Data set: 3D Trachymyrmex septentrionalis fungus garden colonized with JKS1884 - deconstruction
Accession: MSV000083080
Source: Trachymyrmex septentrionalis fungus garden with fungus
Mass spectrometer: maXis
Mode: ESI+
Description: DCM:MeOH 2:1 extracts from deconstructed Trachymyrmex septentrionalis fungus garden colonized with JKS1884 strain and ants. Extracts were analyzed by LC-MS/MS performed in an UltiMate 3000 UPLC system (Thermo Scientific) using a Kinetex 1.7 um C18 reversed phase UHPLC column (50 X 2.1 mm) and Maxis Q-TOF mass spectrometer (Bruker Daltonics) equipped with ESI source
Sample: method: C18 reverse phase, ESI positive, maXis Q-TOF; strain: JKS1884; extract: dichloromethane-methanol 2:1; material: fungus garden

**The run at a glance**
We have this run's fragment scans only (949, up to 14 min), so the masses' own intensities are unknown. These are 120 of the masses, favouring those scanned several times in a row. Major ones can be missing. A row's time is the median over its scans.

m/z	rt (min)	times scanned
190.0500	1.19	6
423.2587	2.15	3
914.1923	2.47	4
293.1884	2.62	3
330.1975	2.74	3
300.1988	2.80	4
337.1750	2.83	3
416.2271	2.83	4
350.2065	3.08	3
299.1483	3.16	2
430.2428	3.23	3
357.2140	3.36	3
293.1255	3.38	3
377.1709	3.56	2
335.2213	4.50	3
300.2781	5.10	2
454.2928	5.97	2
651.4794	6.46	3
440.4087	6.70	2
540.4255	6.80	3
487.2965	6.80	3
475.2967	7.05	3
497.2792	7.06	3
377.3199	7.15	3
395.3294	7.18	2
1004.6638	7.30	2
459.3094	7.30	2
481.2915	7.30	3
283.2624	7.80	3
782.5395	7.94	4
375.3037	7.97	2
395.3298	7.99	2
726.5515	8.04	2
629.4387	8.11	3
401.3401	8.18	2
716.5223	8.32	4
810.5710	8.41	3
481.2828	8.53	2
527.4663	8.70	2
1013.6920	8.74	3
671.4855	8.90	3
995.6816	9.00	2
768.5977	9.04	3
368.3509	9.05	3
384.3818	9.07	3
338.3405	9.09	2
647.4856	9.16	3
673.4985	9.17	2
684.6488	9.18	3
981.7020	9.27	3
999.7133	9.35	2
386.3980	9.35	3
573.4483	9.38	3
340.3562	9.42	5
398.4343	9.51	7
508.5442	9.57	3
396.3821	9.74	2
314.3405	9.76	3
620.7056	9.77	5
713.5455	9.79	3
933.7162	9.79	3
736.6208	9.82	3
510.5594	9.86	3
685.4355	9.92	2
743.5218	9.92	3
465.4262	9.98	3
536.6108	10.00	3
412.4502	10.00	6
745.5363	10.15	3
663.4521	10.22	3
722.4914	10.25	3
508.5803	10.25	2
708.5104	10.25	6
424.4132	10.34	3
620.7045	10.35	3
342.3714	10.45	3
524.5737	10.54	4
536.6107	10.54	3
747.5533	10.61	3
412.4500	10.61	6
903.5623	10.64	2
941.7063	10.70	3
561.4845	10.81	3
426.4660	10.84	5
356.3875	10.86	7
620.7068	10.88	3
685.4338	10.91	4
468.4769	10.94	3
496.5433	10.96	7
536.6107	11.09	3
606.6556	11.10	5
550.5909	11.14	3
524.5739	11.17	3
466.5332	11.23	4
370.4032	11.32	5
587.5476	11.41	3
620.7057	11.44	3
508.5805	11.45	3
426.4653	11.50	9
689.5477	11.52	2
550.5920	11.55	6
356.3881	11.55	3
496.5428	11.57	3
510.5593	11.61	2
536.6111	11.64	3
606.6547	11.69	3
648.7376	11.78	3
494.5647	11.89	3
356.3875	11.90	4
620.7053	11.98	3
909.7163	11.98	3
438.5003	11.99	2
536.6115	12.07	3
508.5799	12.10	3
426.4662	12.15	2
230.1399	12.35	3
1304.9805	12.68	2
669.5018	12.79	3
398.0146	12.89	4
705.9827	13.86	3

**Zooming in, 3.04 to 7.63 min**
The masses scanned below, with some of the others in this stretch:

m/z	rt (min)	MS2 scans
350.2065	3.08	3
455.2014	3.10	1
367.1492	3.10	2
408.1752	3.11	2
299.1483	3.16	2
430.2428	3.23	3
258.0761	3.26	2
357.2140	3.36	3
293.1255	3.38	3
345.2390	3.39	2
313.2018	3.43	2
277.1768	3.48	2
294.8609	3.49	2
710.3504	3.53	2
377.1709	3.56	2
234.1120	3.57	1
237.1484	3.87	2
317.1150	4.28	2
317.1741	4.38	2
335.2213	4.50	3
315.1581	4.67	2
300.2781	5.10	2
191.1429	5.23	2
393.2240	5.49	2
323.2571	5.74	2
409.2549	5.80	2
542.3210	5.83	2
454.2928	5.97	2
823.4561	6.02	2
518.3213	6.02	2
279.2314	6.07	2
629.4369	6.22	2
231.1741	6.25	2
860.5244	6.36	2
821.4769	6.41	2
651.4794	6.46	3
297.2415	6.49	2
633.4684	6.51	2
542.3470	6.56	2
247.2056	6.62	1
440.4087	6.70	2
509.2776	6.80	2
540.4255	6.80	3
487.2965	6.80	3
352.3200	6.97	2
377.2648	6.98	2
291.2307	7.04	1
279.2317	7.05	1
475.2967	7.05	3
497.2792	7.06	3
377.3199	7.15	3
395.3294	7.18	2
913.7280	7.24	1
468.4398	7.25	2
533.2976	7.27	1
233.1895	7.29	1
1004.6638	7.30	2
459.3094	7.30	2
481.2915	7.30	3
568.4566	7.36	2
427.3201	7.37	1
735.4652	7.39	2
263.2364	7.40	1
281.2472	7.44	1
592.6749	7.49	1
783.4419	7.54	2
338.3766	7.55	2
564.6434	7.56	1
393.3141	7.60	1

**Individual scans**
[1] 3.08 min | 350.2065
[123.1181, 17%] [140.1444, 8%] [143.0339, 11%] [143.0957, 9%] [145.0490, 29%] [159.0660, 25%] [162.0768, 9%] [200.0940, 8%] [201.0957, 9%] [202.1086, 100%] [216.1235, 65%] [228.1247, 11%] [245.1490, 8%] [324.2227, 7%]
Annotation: Best ion formula, uncertain: C18H28N3O4+. This scan alone may not settle the call. (p = 0.77).
Assigned peaks: 140.1444 C9H18N+; 143.0339 C6H7O4+; 145.0490 C6H9O4+; 159.0660 C7H11O4+; 162.0768 C6H12NO4+; 202.1086 C9H16NO4+; 216.1235 C10H18NO4+; 245.1490 C11H21N2O4+

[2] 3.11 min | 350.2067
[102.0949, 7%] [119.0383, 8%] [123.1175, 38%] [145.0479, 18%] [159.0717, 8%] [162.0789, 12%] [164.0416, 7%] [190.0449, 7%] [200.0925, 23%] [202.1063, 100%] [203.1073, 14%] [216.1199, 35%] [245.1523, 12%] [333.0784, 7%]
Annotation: Best ion formula, uncertain: C18H28N3O4+. This scan alone may not settle the call.

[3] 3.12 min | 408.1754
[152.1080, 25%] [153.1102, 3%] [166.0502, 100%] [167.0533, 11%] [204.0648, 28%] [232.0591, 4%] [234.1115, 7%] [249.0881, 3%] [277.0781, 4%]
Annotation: Best ion formula, uncertain: C19H26N3O7+. (p = 0.60).
Assigned peaks: 152.1080 C9H14NO+; 166.0502 C8H8NO3+

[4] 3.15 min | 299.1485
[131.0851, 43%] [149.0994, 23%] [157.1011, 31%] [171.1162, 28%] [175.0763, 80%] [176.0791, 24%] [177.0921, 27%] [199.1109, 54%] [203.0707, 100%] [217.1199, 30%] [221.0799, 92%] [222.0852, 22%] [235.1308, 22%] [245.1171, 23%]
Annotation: Best ion formula, uncertain: C15H23O6+. Another ion of the same compound would help confirm this.

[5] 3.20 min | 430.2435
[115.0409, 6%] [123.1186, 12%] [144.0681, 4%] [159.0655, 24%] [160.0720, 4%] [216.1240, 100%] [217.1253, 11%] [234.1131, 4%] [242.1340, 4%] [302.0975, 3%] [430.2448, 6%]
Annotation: Best ion formula, uncertain: C21H36NO8+. This scan alone may not settle the call. (p = 0.81).
Assigned peaks: 159.0655 C7H11O4+; 216.1240 C10H18NO4+; 234.1131 C13H16NO3+; 430.2448 C21H36NO8+ precursor

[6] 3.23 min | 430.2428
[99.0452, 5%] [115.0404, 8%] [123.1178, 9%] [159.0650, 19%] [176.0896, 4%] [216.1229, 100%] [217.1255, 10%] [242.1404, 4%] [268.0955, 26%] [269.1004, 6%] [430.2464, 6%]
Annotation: Best ion formula, uncertain: C21H36NO8+. This scan alone may not settle the call. (p = 0.81).
Assigned peaks: 99.0452 C5H7O2+; 123.1178 C9H15+; 159.0650 C7H11O4+; 216.1229 C10H18NO4+; 268.0955 C13H16O6+•; 430.2464 C21H36NO8+ precursor

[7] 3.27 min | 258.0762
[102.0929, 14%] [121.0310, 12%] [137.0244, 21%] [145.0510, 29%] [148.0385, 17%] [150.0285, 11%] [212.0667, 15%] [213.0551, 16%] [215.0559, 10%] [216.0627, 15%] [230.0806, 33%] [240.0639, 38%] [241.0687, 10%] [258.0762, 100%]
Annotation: Best ion formula, uncertain: C14H12NO4+.

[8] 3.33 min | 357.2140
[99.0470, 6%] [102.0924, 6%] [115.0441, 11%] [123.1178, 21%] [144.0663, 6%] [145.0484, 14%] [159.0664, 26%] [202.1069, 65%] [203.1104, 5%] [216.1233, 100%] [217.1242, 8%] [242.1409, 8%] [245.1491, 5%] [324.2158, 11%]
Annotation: Reads as magnesium adduct ion (MgC17H34N2O2Cl+). (p = 0.51)

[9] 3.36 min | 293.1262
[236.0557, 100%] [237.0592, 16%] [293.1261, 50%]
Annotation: [M+Na]+ of C16H18N2O2, probably Quinolactacin A, CCC(C)C1N=C(O)c2c1n(C)c1ccccc1c2=O. (p = 0.74).
Possible structures for C16H18N2O2 [M+Na]+ (probability): 74% Quinolactacin A, CCC(C)C1N=C(O)c2c1n(C)c1ccccc1c2=O; 4% Quinolactacin E, CC(C)CC1NC(=O)c2c1n(C)c1ccccc1c2=O; 22% none of these
Assigned peaks: 236.0557 C12H9N2NaO2+•; 293.1261 C16H18N2NaO2+ precursor

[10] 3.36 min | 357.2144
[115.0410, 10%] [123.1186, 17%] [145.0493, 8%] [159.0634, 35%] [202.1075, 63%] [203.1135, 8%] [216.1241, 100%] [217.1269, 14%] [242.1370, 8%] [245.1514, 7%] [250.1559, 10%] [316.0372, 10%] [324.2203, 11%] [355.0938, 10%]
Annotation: Reads as magnesium adduct ion (MgC17H34N2O2Cl+). (p = 0.51)

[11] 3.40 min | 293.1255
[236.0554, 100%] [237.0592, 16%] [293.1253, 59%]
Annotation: [M+Na]+ of C16H18N2O2, probably Quinolactacin A, CCC(C)C1N=C(O)c2c1n(C)c1ccccc1c2=O. (p = 0.74).
Possible structures for C16H18N2O2 [M+Na]+ (probability): 74% Quinolactacin A, CCC(C)C1N=C(O)c2c1n(C)c1ccccc1c2=O; 4% Quinolactacin E, CC(C)CC1NC(=O)c2c1n(C)c1ccccc1c2=O; 22% none of these
Assigned peaks: 236.0554 C12H9N2NaO2+•; 293.1253 C16H18N2NaO2+ precursor

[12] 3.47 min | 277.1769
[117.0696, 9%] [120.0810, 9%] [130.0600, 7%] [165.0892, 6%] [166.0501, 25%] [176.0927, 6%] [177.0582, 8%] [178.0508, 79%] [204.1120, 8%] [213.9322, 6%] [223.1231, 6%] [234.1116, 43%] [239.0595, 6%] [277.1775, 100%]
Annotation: No annotation.

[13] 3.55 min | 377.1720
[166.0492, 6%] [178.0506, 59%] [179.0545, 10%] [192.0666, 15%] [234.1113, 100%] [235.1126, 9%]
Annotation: Likely formula C19H24N2O6 ([M+H]+, ion C19H25N2O6+).

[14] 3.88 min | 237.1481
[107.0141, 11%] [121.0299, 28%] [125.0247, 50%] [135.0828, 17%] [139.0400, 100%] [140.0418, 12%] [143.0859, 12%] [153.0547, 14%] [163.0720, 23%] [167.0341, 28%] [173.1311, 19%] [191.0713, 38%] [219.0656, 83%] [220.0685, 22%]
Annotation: Likely formula C14H20O3 ([M+H]+, ion C14H21O3+). Much of the strong signal is not assigned to this ion.

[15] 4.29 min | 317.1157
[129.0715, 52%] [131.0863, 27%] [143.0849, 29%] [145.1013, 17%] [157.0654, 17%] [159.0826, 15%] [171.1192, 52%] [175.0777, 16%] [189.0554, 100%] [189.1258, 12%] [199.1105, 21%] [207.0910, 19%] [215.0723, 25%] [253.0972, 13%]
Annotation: The ion is C15H22ClO5+. This scan alone may not settle the call. Much of the strong signal is not assigned to this ion.

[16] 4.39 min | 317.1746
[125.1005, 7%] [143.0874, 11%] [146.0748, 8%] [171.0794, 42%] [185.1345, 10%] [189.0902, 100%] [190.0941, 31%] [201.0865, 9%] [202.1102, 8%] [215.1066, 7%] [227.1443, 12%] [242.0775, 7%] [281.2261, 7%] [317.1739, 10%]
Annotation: The ion is C19H25O4+.

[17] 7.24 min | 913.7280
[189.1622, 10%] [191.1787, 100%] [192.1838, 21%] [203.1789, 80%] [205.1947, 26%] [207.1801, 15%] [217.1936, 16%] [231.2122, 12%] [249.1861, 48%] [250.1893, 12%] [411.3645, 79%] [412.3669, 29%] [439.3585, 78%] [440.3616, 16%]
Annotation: Best ion formula, uncertain: C60H97O6+. Another ion of the same compound would help confirm this. (p = 0.79).
Assigned peaks: 203.1789 C15H23+; 205.1947 C15H25+; 249.1861 C16H25O2+; 411.3645 C29H47O+; 439.3585 C30H47O2+

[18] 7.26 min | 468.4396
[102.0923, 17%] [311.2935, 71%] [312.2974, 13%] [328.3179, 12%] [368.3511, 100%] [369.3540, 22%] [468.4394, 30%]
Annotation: Best ion formula, uncertain: C29H58NO3+. The call may need more than this one scan.

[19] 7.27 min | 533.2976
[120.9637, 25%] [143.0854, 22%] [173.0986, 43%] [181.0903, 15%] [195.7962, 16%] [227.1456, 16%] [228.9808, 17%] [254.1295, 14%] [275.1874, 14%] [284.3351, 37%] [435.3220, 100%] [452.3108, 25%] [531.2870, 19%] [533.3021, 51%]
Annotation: Neutral losses: H3PO4 to 435.3220. By mass alone: 143.0854 C11H11+.

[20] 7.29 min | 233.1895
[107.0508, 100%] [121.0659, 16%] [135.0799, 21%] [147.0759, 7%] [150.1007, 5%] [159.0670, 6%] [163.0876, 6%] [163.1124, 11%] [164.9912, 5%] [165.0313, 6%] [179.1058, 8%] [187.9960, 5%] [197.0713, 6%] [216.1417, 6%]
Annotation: Best ion formula, uncertain: C16H25O+. The call may need more than this one scan. Much of the strong signal is not assigned to this ion.

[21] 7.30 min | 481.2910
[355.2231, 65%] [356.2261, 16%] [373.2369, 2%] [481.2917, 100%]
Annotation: Best ion formula, uncertain: C28H42NaO5+. This scan alone may not settle the call.

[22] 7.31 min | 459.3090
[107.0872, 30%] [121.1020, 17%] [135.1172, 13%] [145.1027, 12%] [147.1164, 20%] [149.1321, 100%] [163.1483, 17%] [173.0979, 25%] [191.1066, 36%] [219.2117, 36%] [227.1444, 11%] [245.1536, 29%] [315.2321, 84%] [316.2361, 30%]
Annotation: Likely formula C28H42O5 ([M+H]+, ion C28H43O5+). (p = 0.85).
Possible structures for C28H42O5 [M+H]+ (probability): 19% Chaxine B, CC(C)C(C)C=CC(C)C1CCC2C(=CC(=O)OC3(C)CCC(O)CC3=O)C(=O)CCC21C; 81% none of these
Assigned peaks: 121.1020 C9H13+; 135.1172 C10H15+; 147.1164 C11H15+; 149.1321 C11H17+; 163.1483 C12H19+; 191.1066 C12H15O2+; 219.2117 C16H27+; 227.1444 C16H19O+; 245.1536 C16H21O2+; 315.2321 C21H31O2+

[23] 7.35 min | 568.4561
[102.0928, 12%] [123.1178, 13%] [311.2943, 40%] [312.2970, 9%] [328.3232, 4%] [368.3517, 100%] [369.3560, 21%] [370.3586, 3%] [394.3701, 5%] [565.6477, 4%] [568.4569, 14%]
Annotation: Likely formula C33H61NO6 ([M+H]+, ion C33H62NO6+). (p = 0.85).
Possible structures for C33H61NO6 [M+H]+ (probability): 21% CCCCCCCCCCCCCCCCCC(=O)OCCN1C(C)(C)CC(OC(=O)CCC(=O)O)CC1(C)C (in silico); 79% none of these
Assigned peaks: 123.1178 C9H15+; 311.2943 C20H39O2+; 368.3517 C23H46NO2+; 394.3701 C25H48NO2+; 568.4569 C33H62NO6+ precursor

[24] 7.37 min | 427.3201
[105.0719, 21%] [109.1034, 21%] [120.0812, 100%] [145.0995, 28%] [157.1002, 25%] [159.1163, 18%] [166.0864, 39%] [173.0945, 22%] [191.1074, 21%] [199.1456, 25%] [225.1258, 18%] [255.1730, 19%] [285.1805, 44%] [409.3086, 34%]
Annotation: By mass alone: 120.0812 C8H10N+. Possible markers: 120.0812 (phenylalanine immonium).

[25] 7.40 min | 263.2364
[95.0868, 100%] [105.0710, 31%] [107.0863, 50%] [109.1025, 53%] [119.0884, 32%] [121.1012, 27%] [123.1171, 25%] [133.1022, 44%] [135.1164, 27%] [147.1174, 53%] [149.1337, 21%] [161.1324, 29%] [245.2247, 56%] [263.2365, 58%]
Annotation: The ion is C18H31O+. This scan alone may not settle the call. (p = 0.98).
Assigned peaks: 105.0710 C8H9+; 107.0863 C8H11+; 121.1012 C9H13+; 123.1171 C9H15+; 133.1022 C10H13+; 135.1164 C10H15+; 147.1174 C11H15+; 149.1337 C11H17+; 161.1324 C12H17+; 263.2365 C18H31O+ precursor

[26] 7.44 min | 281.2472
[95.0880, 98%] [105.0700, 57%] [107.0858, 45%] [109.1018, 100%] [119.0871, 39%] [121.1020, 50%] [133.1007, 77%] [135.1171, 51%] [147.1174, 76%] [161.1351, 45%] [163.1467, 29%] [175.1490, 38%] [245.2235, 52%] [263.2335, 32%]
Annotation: The ion is C18H33O2+. Another ion of the same compound would help confirm this.

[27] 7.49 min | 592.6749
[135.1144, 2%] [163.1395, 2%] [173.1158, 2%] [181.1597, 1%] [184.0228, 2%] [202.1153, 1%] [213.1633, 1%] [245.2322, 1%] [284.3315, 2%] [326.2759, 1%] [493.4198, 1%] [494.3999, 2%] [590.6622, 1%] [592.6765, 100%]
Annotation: The ion is C41H86N+. This scan alone may not settle the call.

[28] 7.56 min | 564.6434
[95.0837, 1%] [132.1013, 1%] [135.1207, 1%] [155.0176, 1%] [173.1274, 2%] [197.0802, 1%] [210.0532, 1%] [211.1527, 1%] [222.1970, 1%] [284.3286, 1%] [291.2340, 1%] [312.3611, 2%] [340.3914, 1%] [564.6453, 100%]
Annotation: Best ion formula, uncertain: C39H82N+. This scan alone may not settle the call.

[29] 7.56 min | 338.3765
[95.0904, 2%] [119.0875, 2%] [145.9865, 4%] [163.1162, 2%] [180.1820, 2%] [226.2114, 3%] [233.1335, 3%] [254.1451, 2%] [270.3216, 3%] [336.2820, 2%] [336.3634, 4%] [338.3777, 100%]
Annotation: Best ion formula, uncertain: C23H48N+. This scan alone may not settle the call.

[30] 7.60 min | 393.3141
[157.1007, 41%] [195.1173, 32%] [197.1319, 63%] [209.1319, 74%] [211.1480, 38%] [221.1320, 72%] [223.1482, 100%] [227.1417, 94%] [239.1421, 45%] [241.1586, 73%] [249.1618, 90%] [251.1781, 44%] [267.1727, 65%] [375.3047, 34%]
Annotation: Best ion formula, uncertain: C28H41O+.

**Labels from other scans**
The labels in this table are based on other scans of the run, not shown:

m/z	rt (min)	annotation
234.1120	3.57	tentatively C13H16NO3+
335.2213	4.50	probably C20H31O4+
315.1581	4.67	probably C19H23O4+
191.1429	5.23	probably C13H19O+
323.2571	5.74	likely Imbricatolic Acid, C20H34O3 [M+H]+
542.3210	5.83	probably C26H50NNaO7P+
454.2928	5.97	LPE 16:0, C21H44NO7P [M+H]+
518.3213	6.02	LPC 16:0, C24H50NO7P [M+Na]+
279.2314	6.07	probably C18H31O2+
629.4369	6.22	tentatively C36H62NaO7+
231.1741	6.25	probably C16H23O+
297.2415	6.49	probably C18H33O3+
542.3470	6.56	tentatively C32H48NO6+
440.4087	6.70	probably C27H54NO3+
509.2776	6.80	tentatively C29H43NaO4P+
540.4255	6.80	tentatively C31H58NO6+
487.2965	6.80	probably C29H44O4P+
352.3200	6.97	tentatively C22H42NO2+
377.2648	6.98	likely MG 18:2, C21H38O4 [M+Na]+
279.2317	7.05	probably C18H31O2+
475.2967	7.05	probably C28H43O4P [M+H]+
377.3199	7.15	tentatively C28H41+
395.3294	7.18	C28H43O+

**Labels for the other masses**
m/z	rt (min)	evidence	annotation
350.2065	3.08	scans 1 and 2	tentatively C18H28N3O4+
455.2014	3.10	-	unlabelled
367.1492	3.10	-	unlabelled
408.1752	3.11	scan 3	tentatively C19H26N3O7+
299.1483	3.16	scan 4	tentatively C15H23O6+
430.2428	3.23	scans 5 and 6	tentatively C21H36NO8+
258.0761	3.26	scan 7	tentatively C14H12NO4+
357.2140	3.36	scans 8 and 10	probably a magnesium adduct ion
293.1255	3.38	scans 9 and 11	likely Quinolactacin A, C16H18N2O2 [M+Na]+
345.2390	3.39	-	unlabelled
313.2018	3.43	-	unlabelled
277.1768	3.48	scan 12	unlabelled
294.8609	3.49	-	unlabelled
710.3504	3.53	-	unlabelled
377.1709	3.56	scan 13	probably C19H24N2O6 [M+H]+
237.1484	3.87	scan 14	probably C14H20O3 [M+H]+ (the spectrum may be mixed)
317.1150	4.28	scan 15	probably C15H22ClO5+ (the spectrum may be mixed)
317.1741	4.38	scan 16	probably C19H25O4+
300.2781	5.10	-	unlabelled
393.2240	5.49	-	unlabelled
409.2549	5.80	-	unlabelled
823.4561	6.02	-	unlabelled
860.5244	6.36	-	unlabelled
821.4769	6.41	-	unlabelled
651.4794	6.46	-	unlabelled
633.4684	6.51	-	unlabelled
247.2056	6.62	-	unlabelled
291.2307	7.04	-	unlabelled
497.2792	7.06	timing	probably [M+Na]+ of the molecule that gives 475.2967 (C28H43O4P)
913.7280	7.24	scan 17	tentatively C60H97O6+
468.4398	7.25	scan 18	tentatively C29H58NO3+
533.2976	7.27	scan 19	unlabelled
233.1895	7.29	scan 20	tentatively C16H25O+ (the spectrum may be mixed)
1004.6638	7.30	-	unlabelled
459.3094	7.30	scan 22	probably C28H42O5 [M+H]+
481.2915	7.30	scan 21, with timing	probably [M+Na]+ of the molecule that gives 459.3094 (C28H42O5)
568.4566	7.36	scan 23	probably C33H61NO6 [M+H]+
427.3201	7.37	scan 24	unlabelled
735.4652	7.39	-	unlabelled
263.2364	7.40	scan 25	probably C18H31O+
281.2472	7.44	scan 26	probably C18H33O2+
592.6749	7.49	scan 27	probably C41H86N+
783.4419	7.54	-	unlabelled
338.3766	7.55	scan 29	tentatively C23H48N+
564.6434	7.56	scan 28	tentatively C39H82N+
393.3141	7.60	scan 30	tentatively C28H41O+

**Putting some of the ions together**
- At 7.05 min, 2 masses probably come from one molecule, C28H43O4P: 475.2967 [M+H]+ and 497.2792 [M+Na]+.
- At 7.30 min, 2 masses probably come from one molecule, C28H42O5: 459.3094 [M+H]+ and 481.2915 [M+Na]+.